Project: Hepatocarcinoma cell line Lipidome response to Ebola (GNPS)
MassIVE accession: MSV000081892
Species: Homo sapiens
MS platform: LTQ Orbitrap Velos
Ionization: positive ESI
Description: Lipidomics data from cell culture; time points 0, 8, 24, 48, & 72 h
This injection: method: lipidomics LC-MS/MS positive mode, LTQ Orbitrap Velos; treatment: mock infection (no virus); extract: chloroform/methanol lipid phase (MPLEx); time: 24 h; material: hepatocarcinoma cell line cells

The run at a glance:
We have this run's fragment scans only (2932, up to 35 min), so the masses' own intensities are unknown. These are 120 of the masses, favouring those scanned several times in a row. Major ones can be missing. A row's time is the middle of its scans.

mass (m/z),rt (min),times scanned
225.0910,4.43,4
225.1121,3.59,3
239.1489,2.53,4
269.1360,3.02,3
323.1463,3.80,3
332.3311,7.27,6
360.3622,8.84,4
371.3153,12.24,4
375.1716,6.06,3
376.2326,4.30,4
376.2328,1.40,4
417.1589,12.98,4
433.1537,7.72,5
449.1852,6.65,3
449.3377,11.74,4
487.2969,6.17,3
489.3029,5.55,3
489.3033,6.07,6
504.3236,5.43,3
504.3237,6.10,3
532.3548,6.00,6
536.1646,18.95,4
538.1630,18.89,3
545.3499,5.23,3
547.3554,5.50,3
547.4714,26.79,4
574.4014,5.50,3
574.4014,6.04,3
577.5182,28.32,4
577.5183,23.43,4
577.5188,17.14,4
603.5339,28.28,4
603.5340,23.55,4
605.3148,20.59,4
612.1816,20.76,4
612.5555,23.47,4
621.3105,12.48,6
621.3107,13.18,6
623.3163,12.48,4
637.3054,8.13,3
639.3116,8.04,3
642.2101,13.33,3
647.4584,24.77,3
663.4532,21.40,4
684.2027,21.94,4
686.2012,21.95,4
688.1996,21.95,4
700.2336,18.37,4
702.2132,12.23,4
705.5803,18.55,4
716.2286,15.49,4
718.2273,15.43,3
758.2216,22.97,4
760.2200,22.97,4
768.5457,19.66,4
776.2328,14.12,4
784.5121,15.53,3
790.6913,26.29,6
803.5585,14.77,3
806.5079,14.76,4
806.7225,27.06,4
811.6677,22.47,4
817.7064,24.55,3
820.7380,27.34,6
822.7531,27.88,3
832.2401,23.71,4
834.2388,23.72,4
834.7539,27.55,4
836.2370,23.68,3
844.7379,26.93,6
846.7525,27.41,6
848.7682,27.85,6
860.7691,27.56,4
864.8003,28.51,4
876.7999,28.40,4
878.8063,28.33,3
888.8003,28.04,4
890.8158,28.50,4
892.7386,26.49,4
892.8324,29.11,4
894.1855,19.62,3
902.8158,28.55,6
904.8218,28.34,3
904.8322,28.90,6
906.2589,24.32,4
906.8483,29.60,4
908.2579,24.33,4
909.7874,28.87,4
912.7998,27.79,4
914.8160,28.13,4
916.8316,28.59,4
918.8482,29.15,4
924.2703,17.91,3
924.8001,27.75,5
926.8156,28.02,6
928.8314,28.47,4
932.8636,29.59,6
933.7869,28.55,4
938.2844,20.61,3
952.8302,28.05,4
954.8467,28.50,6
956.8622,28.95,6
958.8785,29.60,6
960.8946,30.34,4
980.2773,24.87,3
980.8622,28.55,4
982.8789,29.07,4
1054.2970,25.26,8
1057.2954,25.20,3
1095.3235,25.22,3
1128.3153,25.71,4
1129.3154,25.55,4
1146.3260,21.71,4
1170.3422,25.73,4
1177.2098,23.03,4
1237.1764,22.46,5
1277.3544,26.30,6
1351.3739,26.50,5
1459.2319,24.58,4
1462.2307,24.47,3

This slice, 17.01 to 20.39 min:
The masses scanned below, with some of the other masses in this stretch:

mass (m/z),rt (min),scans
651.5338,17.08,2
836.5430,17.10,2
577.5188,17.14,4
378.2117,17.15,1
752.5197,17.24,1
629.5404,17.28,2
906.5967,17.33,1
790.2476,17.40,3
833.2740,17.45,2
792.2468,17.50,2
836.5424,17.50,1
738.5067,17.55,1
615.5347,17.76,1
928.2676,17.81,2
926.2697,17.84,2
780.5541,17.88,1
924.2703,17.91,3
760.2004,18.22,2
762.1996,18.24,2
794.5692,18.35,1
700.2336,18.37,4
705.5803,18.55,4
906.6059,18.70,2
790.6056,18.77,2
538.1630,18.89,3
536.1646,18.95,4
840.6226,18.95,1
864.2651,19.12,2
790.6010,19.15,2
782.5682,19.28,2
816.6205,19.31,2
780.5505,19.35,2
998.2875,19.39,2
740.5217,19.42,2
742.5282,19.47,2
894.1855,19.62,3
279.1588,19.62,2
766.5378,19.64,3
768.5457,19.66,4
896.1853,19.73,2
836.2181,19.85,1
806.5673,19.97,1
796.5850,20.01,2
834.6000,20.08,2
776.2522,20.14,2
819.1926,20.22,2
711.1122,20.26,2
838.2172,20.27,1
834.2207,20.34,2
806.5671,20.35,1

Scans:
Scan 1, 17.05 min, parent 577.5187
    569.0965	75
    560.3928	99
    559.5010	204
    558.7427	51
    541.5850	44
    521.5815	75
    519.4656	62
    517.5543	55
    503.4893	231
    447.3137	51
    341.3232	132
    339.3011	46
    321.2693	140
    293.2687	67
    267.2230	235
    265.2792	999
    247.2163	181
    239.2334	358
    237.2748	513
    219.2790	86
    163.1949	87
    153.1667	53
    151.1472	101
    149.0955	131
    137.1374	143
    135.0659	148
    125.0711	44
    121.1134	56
Composition C37H69O4+; not identified further. This scan alone may not settle the call.

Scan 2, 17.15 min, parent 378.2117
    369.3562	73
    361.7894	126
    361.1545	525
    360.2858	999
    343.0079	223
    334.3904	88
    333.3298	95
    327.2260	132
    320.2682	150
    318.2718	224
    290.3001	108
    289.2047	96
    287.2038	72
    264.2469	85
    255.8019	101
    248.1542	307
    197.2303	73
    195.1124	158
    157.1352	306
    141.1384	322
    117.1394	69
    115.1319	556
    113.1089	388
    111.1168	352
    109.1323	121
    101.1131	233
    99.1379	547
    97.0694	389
Small ions: 141.1384 C8H17N2+, 111.1168 C8H15+.

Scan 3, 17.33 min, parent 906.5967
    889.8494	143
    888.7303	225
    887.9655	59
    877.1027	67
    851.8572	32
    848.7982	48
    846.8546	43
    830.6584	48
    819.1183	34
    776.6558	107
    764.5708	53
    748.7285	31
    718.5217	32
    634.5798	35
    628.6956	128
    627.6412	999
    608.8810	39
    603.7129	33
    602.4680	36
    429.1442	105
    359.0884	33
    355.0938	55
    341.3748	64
Ion formula probably C47H87NO13P+. What was isolated is the M+2 isotope of that ion.

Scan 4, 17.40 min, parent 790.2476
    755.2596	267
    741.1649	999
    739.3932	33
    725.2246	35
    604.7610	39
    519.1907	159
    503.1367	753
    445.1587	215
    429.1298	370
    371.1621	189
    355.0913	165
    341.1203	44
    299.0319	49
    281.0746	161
Reads as siloxane background ion. This scan alone may not settle the call. (p = 0.93)

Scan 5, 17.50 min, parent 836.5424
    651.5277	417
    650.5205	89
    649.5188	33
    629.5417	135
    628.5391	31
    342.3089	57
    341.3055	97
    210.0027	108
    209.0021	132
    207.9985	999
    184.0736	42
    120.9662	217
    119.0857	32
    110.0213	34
Composition C46H79NO10P+; not identified further. (p = 0.92). Class: Glycerophospholipids. This scan alone may not settle the call.
Peak assignments: 184.0736 C5H15NO4P+; 341.3055 C21H41O3+

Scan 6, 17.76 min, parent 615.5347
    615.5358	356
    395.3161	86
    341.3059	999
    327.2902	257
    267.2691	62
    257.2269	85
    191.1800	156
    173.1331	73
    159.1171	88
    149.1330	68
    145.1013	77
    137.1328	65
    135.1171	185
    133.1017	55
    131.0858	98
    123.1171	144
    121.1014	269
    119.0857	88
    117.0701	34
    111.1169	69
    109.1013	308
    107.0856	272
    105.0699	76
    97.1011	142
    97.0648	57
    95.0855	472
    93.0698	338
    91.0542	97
Ion formula probably C40H71O4+. (p = 0.87). Class: Glycerolipids.
Peak assignments: 91.0542 C7H7+; 93.0698 C7H9+; 95.0855 C7H11+; 97.0648 C6H9O+; 97.1011 C7H13+; 105.0699 C8H9+; 107.0856 C8H11+; 109.1013 C8H13+; 111.1169 C8H15+; 119.0857 C9H11+; 121.1014 C9H13+; 123.1171 C9H15+; 131.0858 C10H11+; 133.1017 C10H13+; 135.1171 C10H15+; 137.1328 C10H17+; 145.1013 C11H13+; 149.1330 C11H17+; 159.1171 C12H15+; 173.1331 C13H17+; 191.1800 C14H23+; 257.2269 C19H29+; 267.2691 C18H35O+; 327.2902 C20H39O3+; 341.3059 C21H41O3+; 395.3161 C24H43O4+; 615.5358 C40H71O4+ precursor

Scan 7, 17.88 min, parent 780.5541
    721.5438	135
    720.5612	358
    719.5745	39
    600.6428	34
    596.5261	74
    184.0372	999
Likely the lipid PC 36:5 (C44H78NO8P, [M+H]+). (p = 0.84).
Peak assignments: 184.0372 C4H11NO5P+; 596.5261 C36H70NO5+; 721.5438 C42H76NO6P+•

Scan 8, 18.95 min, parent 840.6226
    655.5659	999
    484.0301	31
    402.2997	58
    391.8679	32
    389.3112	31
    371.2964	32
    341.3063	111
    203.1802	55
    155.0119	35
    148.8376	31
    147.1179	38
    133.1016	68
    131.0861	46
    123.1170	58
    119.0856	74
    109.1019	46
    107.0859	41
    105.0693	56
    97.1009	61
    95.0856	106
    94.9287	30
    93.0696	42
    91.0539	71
Small ions: 133.1016 C10H13+, 123.1170 C9H15+, 119.0856 C9H11+, 97.1009 C7H13+, 95.0856 C7H11+, 91.0539 C7H7+.

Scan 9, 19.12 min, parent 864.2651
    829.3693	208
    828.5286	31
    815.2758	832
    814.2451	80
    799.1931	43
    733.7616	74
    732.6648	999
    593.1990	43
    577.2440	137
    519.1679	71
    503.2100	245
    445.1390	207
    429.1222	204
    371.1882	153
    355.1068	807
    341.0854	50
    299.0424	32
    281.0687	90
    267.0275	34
Reads as siloxane background ion. This scan alone may not settle the call. (p = 0.93)

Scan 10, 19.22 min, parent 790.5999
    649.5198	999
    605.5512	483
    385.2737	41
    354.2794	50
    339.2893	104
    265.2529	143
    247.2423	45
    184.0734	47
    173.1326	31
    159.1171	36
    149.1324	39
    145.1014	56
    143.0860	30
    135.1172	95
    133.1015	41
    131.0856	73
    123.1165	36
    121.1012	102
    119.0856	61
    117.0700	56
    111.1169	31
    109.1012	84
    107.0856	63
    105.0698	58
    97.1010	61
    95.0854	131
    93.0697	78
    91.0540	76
Small ions: 145.1014 C11H13+, 135.1172 C10H15+, 131.0856 C10H11+, 121.1012 C9H13+, 119.0856 C9H11+, 117.0700 C9H9+, 109.1012 C8H13+, 107.0856 C8H11+, 105.0698 C8H9+, 97.1010 C7H13+, 95.0854 C7H11+, 93.0697 C7H9+, 91.0540 C7H7+.

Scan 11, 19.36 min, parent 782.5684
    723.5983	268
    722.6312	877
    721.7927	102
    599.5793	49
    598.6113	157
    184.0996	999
Ion formula probably C44H81NO8P+. This scan alone may not settle the call.

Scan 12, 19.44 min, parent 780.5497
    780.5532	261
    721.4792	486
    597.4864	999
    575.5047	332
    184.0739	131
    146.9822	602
C42H80NNaO8P+; most likely C42H80NO8P as [M+Na]+. No structure assigned. (p = 0.83). Class: Glycerophospholipids.
Peak assignments: 146.9822 C2H5NaO4P+; 575.5047 C37H67O4+; 721.4792 C39H71NaO8P+; 780.5532 C42H80NNaO8P+ precursor

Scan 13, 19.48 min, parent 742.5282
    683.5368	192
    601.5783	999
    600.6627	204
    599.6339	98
Likely the lipid PE 36:4 (C41H74NO8P, [M+H]+). What was isolated is the M+2 isotope of that ion. (p = 0.87)

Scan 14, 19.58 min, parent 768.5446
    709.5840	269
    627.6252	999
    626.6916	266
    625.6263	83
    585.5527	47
Composition C43H77NO8P+; not identified further. What was isolated is the M+2 isotope of that ion.

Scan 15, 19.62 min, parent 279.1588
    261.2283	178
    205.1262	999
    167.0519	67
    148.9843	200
Composition C16H23O4+; not identified further. This scan alone may not settle the call. Some main peaks are unassigned, so the spectrum may be mixed.

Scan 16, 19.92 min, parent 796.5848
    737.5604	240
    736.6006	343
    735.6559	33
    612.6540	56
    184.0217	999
Ion formula probably C45H83NO8P+.

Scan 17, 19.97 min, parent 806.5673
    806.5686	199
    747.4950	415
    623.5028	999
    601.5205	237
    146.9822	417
Ion formula probably C44H82NNaO8P+. (p = 0.73). Class: Glycerophospholipids. This scan alone may not settle the call.
Peak assignments: 146.9822 C2H5NaO4P+; 601.5205 C39H69O4+; 747.4950 C41H73NaO8P+; 806.5686 C44H82NNaO8P+ precursor

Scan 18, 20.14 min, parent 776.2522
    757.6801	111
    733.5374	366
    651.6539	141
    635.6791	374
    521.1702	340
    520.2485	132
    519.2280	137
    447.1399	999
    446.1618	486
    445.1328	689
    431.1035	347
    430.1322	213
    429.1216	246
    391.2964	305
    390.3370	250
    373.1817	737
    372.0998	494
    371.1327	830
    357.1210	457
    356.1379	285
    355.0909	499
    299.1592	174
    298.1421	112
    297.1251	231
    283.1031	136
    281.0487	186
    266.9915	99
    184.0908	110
Reads as siloxane background ion. This scan alone may not settle the call. (p = 0.93)

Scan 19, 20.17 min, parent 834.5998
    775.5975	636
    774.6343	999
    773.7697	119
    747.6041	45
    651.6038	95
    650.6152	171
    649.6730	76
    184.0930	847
Ion formula probably C48H85NO8P+. This scan alone may not settle the call.

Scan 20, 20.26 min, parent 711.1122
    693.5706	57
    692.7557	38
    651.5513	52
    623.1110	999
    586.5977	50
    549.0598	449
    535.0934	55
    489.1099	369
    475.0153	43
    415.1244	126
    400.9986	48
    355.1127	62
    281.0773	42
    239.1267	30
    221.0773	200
Reads as siloxane background ion. This scan alone may not settle the call. (p = 0.93)

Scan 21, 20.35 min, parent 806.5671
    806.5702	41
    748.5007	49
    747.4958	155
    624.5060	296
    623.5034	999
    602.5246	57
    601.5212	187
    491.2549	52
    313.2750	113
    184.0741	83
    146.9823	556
Ion formula probably C44H82NNaO8P+. (p = 0.74). Class: Glycerophospholipids.
Peak assignments: 146.9823 C2H5NaO4P+; 313.2750 C19H37O3+; 491.2549 C25H41NaO6P+; 601.5212 C39H69O4+; 747.4958 C41H73NaO8P+; 806.5702 C44H82NNaO8P+ precursor

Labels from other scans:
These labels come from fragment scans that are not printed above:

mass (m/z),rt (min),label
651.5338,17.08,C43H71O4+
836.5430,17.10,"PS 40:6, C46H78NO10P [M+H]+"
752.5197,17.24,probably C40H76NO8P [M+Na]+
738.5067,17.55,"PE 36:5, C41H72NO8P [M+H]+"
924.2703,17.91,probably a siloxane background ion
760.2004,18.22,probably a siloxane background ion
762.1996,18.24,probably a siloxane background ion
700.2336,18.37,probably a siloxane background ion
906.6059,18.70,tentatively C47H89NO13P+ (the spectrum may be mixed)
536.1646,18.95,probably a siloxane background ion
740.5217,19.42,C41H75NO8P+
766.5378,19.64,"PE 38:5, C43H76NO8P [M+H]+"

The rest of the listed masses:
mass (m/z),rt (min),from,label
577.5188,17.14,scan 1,probably C37H69O4+
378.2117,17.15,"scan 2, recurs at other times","unassigned (perhaps background, or a peak's tail)"
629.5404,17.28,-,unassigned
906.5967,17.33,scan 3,perhaps an isotope peak of C47H87NO13P+
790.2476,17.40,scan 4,probably a siloxane background ion
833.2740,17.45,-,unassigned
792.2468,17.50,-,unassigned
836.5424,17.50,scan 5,probably C46H79NO10P+
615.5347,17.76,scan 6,tentatively C40H71O4+
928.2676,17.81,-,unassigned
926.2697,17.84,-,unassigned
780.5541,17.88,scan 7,"likely PC 36:5, C44H78NO8P [M+H]+"
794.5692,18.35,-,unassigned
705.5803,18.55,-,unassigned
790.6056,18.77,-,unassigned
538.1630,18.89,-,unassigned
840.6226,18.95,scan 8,unassigned
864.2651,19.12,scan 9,probably a siloxane background ion
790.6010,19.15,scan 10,unassigned
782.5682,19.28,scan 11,tentatively C44H81NO8P+
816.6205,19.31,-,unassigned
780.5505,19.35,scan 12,probably C42H80NO8P [M+Na]+
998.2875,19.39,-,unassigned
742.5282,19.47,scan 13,perhaps an isotope peak of C41H75NO8P+
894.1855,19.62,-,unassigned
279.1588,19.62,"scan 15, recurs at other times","probably C16H23O4+ (the spectrum may be mixed) (perhaps background, or a peak's tail)"
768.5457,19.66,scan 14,perhaps an isotope peak of C43H77NO8P+
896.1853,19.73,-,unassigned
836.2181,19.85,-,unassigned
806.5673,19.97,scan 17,tentatively C44H82NNaO8P+
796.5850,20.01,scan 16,tentatively C45H83NO8P+
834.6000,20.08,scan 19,tentatively C48H85NO8P+
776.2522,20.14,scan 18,probably a siloxane background ion
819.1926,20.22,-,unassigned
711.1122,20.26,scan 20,probably a siloxane background ion
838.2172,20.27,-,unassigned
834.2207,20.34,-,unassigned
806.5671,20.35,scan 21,tentatively C44H82NNaO8P+